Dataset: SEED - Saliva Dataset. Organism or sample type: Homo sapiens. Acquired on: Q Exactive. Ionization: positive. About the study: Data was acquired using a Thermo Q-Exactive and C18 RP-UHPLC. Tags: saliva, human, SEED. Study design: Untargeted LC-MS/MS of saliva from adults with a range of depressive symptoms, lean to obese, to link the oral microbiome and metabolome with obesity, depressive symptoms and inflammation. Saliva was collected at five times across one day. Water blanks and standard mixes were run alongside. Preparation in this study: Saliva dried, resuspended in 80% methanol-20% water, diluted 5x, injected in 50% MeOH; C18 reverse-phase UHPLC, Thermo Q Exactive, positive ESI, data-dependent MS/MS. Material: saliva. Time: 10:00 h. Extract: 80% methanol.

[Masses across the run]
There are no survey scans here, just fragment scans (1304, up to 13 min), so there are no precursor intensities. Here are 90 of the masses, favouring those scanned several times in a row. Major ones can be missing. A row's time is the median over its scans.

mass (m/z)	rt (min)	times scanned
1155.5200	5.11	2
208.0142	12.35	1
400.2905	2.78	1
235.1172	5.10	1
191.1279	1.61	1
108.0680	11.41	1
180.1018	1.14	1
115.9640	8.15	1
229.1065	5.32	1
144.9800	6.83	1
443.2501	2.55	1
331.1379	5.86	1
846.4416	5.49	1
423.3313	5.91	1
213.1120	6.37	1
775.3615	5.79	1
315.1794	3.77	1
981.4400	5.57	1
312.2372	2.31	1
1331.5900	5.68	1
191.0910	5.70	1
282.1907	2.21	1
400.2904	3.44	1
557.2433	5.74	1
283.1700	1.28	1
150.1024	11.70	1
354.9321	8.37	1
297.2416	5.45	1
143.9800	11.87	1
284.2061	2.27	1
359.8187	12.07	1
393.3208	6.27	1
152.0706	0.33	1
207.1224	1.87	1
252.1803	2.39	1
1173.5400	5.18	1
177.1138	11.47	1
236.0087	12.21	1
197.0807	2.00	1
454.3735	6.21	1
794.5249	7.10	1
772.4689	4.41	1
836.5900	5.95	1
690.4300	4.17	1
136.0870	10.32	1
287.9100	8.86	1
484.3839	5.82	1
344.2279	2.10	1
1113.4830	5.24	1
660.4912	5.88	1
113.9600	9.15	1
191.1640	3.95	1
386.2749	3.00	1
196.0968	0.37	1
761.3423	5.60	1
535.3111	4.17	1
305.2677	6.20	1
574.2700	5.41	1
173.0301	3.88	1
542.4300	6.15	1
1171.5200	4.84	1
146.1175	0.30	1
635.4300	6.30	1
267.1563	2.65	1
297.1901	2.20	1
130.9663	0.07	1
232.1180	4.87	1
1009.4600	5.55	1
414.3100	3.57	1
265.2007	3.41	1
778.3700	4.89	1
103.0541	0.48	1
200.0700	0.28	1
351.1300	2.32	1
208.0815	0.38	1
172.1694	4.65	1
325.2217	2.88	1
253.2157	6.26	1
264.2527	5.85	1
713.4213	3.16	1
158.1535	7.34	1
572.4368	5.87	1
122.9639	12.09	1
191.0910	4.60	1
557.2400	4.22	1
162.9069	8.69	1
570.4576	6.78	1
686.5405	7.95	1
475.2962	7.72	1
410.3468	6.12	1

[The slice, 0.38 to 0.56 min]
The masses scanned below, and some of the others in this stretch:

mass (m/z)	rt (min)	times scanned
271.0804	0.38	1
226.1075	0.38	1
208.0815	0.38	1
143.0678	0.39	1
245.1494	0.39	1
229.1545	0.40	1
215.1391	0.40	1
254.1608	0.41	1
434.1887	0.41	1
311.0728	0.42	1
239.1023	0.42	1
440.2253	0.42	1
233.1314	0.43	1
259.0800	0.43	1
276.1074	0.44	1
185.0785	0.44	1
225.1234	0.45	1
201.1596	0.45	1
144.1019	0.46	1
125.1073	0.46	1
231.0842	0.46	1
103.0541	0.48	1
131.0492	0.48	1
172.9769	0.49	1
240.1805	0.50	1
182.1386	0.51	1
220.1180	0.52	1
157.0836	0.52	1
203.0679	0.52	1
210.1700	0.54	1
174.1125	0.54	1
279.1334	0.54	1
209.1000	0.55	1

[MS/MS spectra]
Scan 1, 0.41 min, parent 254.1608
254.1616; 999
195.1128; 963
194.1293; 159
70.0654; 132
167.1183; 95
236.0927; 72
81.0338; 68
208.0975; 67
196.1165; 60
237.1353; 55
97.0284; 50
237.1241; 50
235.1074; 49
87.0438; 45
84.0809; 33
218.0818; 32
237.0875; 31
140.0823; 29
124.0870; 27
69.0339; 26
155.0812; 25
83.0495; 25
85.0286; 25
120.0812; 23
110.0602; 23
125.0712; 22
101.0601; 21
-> [M+H]+ of C11H19N5O2; a weak lead is Verpacamide A, NC(N)=NCCCC1NC(=O)C2CCCN2C1=O or something close to it. Likely class: Carboxylic acids and derivatives.
Peak assignments:
70.0654 C4H8N+
81.0338 C5H5O+
87.0438 C4H7O2+
97.0284 C5H5O2+
167.1183 C9H15N2O+ loss of C2H5N3O
194.1293 C10H16N3O+ loss of CH4N2O
195.1128 C10H15N2O2+ loss of CH5N3
237.1353 C11H17N4O2+ loss of NH3
254.1616 C11H20N5O2+ (precursor)

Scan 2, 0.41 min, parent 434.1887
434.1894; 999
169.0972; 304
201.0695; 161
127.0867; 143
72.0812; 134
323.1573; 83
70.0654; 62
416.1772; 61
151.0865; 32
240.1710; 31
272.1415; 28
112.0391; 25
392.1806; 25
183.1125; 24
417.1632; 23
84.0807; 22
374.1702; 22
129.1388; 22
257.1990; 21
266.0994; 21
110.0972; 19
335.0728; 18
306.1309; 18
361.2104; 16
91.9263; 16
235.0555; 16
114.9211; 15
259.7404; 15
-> Likely formula C17H31N5O4S2 ([M+H]+, ion C17H32N5O4S2+).
Peak assignments:
70.0654 C4H8N+
72.0812 C4H10N+
84.0807 C5H10N+
110.0972 C7H12N+
112.0391 C5H6NO2+
127.0867 C6H11N2O+
129.1388 C7H17N2+
151.0865 C8H11N2O+
169.0972 C8H13N2O2+
183.1125 C9H15N2O2+
240.1710 C12H22N3O2+
266.0994 C9H20N3O2S2+
306.1309 C12H24N3O2S2+
323.1573 C12H27N4O2S2+
416.1772 C17H30N5O3S2+ loss of H2O
417.1632 C17H29N4O4S2+ loss of NH3
434.1894 C17H32N5O4S2+ (precursor)

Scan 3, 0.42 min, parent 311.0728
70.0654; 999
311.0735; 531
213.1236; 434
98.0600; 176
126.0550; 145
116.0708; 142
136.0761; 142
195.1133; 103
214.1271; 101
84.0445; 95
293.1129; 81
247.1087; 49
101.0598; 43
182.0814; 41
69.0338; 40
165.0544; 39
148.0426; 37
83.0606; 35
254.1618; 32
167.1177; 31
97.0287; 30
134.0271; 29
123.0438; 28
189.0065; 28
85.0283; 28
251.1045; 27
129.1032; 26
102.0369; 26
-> Candidate ion formulas, none certain: C10H19N2O5S2+, score 0.66. If right, neutral C10H18N2O5S2, [M+H]+. Assuming C10H19N2O5S2+: peaks explained: 213.1236 C10H17N2O3+, 195.1133 C10H15N2O2+, 182.0814 C9H12NO3+, 136.0761 C8H10NO+, 126.0550 C6H8NO2+, 116.0708 C5H10NO2+, 101.0598 C5H9O2+, 98.0600 C5H8NO+, 84.0445 C4H6NO+, 70.0654 C4H8N+. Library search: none.

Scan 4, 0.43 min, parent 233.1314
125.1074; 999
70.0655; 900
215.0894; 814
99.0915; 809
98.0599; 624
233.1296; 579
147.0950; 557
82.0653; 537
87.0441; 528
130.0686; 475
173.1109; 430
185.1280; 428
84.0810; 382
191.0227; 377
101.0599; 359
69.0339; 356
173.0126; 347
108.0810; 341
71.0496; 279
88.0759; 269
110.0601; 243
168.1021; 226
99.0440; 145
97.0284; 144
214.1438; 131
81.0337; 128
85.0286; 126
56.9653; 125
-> Neutral losses: CH4S to 185.1280, C2H4O2 to 173.1109. Fragments with one fitting formula: 125.1074 C7H13N2+, 101.0599 C5H9O2+, 99.0915 C5H11N2+, 99.0440 C5H7O2+, 98.0599 C5H8NO+, 88.0759 C4H10NO+, 87.0441 C4H7O2+, 85.0286 C4H5O2+, 84.0810 C5H10N+, 82.0653 C5H8N+, 71.0496 C4H7O+, 70.0655 C4H8N+, 69.0339 C4H5O+. Often a marker: 84.0810 (lysine or pipecolate immonium), 70.0655 (proline immonium); isomers are possible. Formula: undetermined. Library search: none.

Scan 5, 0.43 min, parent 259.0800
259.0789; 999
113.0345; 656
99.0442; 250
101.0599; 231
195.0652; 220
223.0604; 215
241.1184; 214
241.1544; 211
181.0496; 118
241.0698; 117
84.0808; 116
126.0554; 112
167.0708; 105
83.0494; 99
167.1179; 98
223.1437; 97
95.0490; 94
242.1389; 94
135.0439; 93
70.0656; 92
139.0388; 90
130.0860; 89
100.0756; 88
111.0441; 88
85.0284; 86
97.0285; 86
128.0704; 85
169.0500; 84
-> Neutral losses: H2O to 241.0698, CH2O2 + H2O to 195.0652, C6H10O5 to 97.0285. Fragments with one fitting formula: 167.0708 C9H11O3+, 139.0388 C7H7O3+, 126.0554 C6H8NO2+, 113.0345 C4H5N2O2+, 111.0441 C6H7O2+, 101.0599 C5H9O2+, 100.0756 C5H10NO+, 99.0442 C5H7O2+, 97.0285 C5H5O2+, 95.0490 C6H7O+, 85.0284 C4H5O2+, 84.0808 C5H10N+, 83.0494 C5H7O+, 70.0656 C4H8N+. Often a marker: 84.0808 (lysine or pipecolate immonium); isomers are possible. Formula: undetermined. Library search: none.

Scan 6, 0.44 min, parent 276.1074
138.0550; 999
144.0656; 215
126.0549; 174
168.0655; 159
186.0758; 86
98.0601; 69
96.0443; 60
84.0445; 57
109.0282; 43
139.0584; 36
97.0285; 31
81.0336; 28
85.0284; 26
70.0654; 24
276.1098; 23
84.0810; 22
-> The ion is C11H18NO7+. Likely class: Organooxygen compounds.
Peak assignments:
84.0445 C4H6NO+
96.0443 C5H6NO+
98.0601 C5H8NO+
109.0282 C6H5O2+
126.0549 C6H8NO2+
138.0550 C7H8NO2+
144.0656 C6H10NO3+
168.0655 C8H10NO3+
186.0758 C8H12NO4+ loss of C3H6O3
276.1098 C11H18NO7+ (precursor)

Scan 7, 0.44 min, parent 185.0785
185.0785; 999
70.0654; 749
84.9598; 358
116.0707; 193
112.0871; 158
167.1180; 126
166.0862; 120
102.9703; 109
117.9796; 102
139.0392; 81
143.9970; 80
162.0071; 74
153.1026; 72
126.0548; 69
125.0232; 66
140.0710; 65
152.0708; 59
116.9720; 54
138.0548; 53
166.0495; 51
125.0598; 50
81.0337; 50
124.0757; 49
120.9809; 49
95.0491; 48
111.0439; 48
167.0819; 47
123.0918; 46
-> Fragments with one fitting formula: 140.0710 C7H10NO2+, 139.0392 C7H7O3+, 138.0548 C7H8NO2+, 126.0548 C6H8NO2+, 125.0232 C6H5O3+, 116.0707 C5H10NO2+, 112.0871 C5H10N3+, 111.0439 C6H7O2+. Formula: undetermined. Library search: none.

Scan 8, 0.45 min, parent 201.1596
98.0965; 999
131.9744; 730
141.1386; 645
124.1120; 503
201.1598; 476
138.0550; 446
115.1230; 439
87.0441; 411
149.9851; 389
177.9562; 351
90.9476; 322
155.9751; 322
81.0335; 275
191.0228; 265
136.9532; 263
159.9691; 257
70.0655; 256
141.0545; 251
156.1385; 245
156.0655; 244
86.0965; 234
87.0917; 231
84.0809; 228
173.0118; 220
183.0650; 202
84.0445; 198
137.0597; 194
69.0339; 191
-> Best ion formula, uncertain: C10H21N2O2+.
Peak assignments:
69.0339 C4H5O+
70.0655 C4H8N+
81.0335 C5H5O+
84.0445 C4H6NO+
84.0809 C5H10N+
86.0965 C5H12N+
87.0441 C4H7O2+
87.0917 C4H11N2+
98.0965 C6H12N+
115.1230 C6H15N2+ loss of C4H6O2
124.1120 C8H14N+ loss of C2H7NO2
141.1386 C8H17N2+ loss of C2H4O2
156.1385 C9H18NO+ loss of CH3NO
201.1598 C10H21N2O2+ (precursor)

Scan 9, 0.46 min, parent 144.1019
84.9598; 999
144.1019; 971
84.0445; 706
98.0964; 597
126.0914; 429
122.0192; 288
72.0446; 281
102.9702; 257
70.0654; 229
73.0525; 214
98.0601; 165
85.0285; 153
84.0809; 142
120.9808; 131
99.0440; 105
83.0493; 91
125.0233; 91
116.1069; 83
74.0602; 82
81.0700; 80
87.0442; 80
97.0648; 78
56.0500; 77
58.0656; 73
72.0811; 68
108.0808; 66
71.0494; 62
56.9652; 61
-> Best ion formula, uncertain: C7H14NO2+.
Peak assignments:
56.0500 C3H6N+ loss of C4H8O2
58.0656 C3H8N+ loss of C4H6O2
70.0654 C4H8N+ loss of C3H6O2
71.0494 C4H7O+ loss of C3H7NO
72.0446 C3H6NO+ loss of C4H8O
72.0811 C4H10N+ loss of C3H4O2
74.0602 C3H8NO+ loss of C4H6O
81.0700 C6H9+ loss of CH5NO2
83.0493 C5H7O+ loss of C2H7NO
84.0445 C4H6NO+ loss of C3H8O
84.0809 C5H10N+ loss of C2H4O2
85.0285 C4H5O2+ loss of C3H9N
87.0442 C4H7O2+ loss of C3H7N
97.0648 C6H9O+ loss of CH5NO
98.0601 C5H8NO+ loss of C2H6O
98.0964 C6H12N+ loss of CH2O2
99.0440 C5H7O2+ loss of C2H7N
108.0808 C7H10N+ loss of 2 H2O
116.1069 C6H14NO+ loss of CO
126.0914 C7H12NO+ loss of H2O
144.1019 C7H14NO2+ (precursor)

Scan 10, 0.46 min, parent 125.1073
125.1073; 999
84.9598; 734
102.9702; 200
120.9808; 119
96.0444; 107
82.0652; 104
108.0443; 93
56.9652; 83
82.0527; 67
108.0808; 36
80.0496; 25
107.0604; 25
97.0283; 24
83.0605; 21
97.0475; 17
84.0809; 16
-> The ion is C7H13N2+. This scan alone may not settle the call.

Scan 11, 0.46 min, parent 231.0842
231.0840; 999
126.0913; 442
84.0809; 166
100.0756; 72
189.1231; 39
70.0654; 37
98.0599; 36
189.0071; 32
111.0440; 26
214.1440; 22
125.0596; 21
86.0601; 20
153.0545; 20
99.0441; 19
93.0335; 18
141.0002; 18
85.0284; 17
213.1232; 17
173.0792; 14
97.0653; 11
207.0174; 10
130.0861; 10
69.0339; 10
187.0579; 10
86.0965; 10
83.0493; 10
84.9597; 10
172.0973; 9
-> Fragments with one fitting formula: 126.0913 C7H12NO+, 111.0440 C6H7O2+, 100.0756 C5H10NO+, 98.0599 C5H8NO+, 84.0809 C5H10N+, 70.0654 C4H8N+. Often a marker: 84.0809 (lysine or pipecolate immonium); isomers are possible. Formula: undetermined. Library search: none.

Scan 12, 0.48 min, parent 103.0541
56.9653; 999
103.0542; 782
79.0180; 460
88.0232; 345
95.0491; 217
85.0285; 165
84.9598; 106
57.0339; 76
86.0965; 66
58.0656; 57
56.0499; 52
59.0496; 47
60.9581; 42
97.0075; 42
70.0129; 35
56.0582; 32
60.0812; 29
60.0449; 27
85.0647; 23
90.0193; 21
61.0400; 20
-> The ion is C8H7+. This scan alone may not settle the call. Much of the strong signal is not assigned to this ion.

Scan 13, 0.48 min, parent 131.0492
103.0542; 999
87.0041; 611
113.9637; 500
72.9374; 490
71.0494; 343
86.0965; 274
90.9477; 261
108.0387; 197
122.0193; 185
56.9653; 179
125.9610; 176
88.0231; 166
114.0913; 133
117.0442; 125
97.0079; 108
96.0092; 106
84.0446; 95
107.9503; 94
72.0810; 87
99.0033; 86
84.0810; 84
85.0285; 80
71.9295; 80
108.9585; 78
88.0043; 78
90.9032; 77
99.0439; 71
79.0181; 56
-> Neutral losses: CO to 103.0542. Fragments with one fitting formula: 117.0442 C7H5N2+, 103.0542 C8H7+, 84.0810 C5H10N+, 79.0181 C5H3O+. Formula: undetermined. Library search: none.

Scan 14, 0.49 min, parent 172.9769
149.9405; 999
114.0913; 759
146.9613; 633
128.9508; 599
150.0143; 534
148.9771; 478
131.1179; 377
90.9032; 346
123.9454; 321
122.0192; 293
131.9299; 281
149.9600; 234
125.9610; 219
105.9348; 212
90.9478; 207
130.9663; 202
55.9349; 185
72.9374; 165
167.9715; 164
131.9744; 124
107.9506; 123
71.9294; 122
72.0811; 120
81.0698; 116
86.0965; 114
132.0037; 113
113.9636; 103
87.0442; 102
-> Likely iron adduct ion: FeC4H7NO3+. This scan alone may not settle the call.

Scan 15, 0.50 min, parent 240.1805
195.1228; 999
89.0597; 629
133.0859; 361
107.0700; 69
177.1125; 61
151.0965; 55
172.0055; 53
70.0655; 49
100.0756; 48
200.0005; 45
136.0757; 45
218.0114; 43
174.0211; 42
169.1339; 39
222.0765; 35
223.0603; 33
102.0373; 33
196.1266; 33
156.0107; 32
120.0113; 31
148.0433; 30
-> [M+NH4]+ of C10H22O5, probably 3,6,9,12-Tetraoxatetradecan-1-ol, CCOCCOCCOCCOCCO.
Peak assignments:
89.0597 C4H9O2+
107.0700 C4H11O3+ from *OCCOCCO
151.0965 C6H15O4+ from *OCCOCCOCCO
177.1125 C8H17O4+
195.1228 C8H19O5+ loss of C2H7N
Chance of each structure for C10H22O5 [M+NH4]+:
3,6,9,12-Tetraoxatetradecan-1-ol, CCOCCOCCOCCOCCO, p=71%
none of these, p=29%

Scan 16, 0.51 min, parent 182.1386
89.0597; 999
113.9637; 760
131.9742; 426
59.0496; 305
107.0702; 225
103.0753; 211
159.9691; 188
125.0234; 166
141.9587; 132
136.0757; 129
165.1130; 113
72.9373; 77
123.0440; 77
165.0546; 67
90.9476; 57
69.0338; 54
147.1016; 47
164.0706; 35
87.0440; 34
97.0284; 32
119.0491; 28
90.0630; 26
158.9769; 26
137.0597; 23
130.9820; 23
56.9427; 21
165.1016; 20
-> Likely formula C7H16O4 ([M+NH4]+, ion C7H20NO4+).
Peak assignments:
59.0496 C3H7O+
69.0338 C4H5O+
89.0597 C4H9O2+
103.0753 C5H11O2+
107.0702 C4H11O3+ loss of C3H9NO
147.1016 C7H15O3+ loss of H2O + NH3
165.1130 C7H17O4+ loss of NH3
Chance of each structure for C7H16O4 [M+NH4]+:
Triethylene glycol monomethyl ether, COCCOCCOCCO, p=28%
1-[2-(2-hydroxyethoxy)ethoxy]propan-2-ol, CC(O)COCCOCCO, p=13%
3-[2-(2-hydroxyethoxy)ethoxy]propan-1-ol, OCCCOCCOCCO, p=7%
2-[2-(2-hydroxyethoxy)ethoxy]propan-1-ol, CC(CO)OCCOCCO (in silico), p=3%
none of these, p=49%

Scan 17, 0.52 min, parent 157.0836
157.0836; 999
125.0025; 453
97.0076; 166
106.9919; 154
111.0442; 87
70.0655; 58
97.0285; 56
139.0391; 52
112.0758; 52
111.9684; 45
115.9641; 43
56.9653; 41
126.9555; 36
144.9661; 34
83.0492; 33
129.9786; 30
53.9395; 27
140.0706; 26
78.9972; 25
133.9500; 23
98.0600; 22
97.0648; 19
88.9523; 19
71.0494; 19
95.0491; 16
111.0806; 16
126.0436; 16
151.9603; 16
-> Fragments with one fitting formula: 112.0758 C6H10NO+, 111.0442 C6H7O2+, 97.0285 C5H5O2+, 83.0492 C5H7O+. Formula: undetermined. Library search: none.

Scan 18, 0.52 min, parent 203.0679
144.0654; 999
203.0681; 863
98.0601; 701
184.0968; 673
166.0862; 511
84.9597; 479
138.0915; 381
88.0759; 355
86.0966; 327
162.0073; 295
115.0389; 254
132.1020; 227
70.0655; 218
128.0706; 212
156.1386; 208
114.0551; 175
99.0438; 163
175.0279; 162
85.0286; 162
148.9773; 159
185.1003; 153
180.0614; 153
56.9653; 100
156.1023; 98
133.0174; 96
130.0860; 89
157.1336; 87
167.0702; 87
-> Comes out with scan 16, and together they fit one molecule, C7H16O4, as [M+NH4]+ there and [M+K]+ here. From this scan alone: Fragments with one fitting formula: 144.0654 C6H10NO3+, 128.0706 C6H10NO2+, 115.0389 C5H7O3+, 114.0551 C5H8NO2+, 98.0601 C5H8NO+, 88.0759 C4H10NO+, 86.0966 C5H12N+, 85.0286 C4H5O2+, 70.0655 C4H8N+. Often a marker: 86.0966 (leucine or isoleucine immonium), 70.0655 (proline immonium); isomers are possible. Formula: undetermined. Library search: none.

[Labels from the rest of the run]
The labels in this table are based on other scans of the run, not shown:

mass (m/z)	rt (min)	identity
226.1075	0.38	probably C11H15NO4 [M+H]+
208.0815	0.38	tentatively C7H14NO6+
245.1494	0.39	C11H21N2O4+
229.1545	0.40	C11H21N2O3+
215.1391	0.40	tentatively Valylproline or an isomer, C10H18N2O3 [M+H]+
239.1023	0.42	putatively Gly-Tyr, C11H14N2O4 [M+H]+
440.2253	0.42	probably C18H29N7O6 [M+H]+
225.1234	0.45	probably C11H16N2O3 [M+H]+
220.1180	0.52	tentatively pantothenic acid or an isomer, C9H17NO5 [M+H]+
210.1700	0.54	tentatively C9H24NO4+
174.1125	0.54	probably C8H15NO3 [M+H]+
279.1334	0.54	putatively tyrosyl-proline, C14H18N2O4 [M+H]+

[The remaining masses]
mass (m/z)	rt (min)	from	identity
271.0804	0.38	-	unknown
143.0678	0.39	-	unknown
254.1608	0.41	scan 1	tentatively Verpacamide A or an isomer, C11H19N5O2 [M+H]+
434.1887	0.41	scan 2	probably C17H31N5O4S2 [M+H]+
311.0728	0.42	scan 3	unknown
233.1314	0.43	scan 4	unknown
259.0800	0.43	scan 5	unknown
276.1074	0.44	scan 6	C11H18NO7+
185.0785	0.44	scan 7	unknown
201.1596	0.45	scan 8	tentatively C10H21N2O2+
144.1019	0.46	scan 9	tentatively C7H14NO2+
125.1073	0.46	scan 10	probably C7H13N2+
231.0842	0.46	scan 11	unknown
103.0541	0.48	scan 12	probably C8H7+ (the spectrum may be mixed)
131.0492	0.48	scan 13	unknown
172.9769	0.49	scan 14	probably an iron adduct ion
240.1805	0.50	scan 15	likely 3,6,9,12-Tetraoxatetradecan-1-ol, C10H22O5 [M+NH4]+, usually a lab contaminant
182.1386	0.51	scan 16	probably C7H16O4 [M+NH4]+
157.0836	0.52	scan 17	unknown
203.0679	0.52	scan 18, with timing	probably [M+K]+ of the molecule that gives 182.1386 (C7H16O4)
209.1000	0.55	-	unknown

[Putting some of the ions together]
- At 0.51 min, 2 masses probably come from one molecule, C7H16O4: 182.1386 [M+NH4]+ and 203.0679 [M+K]+.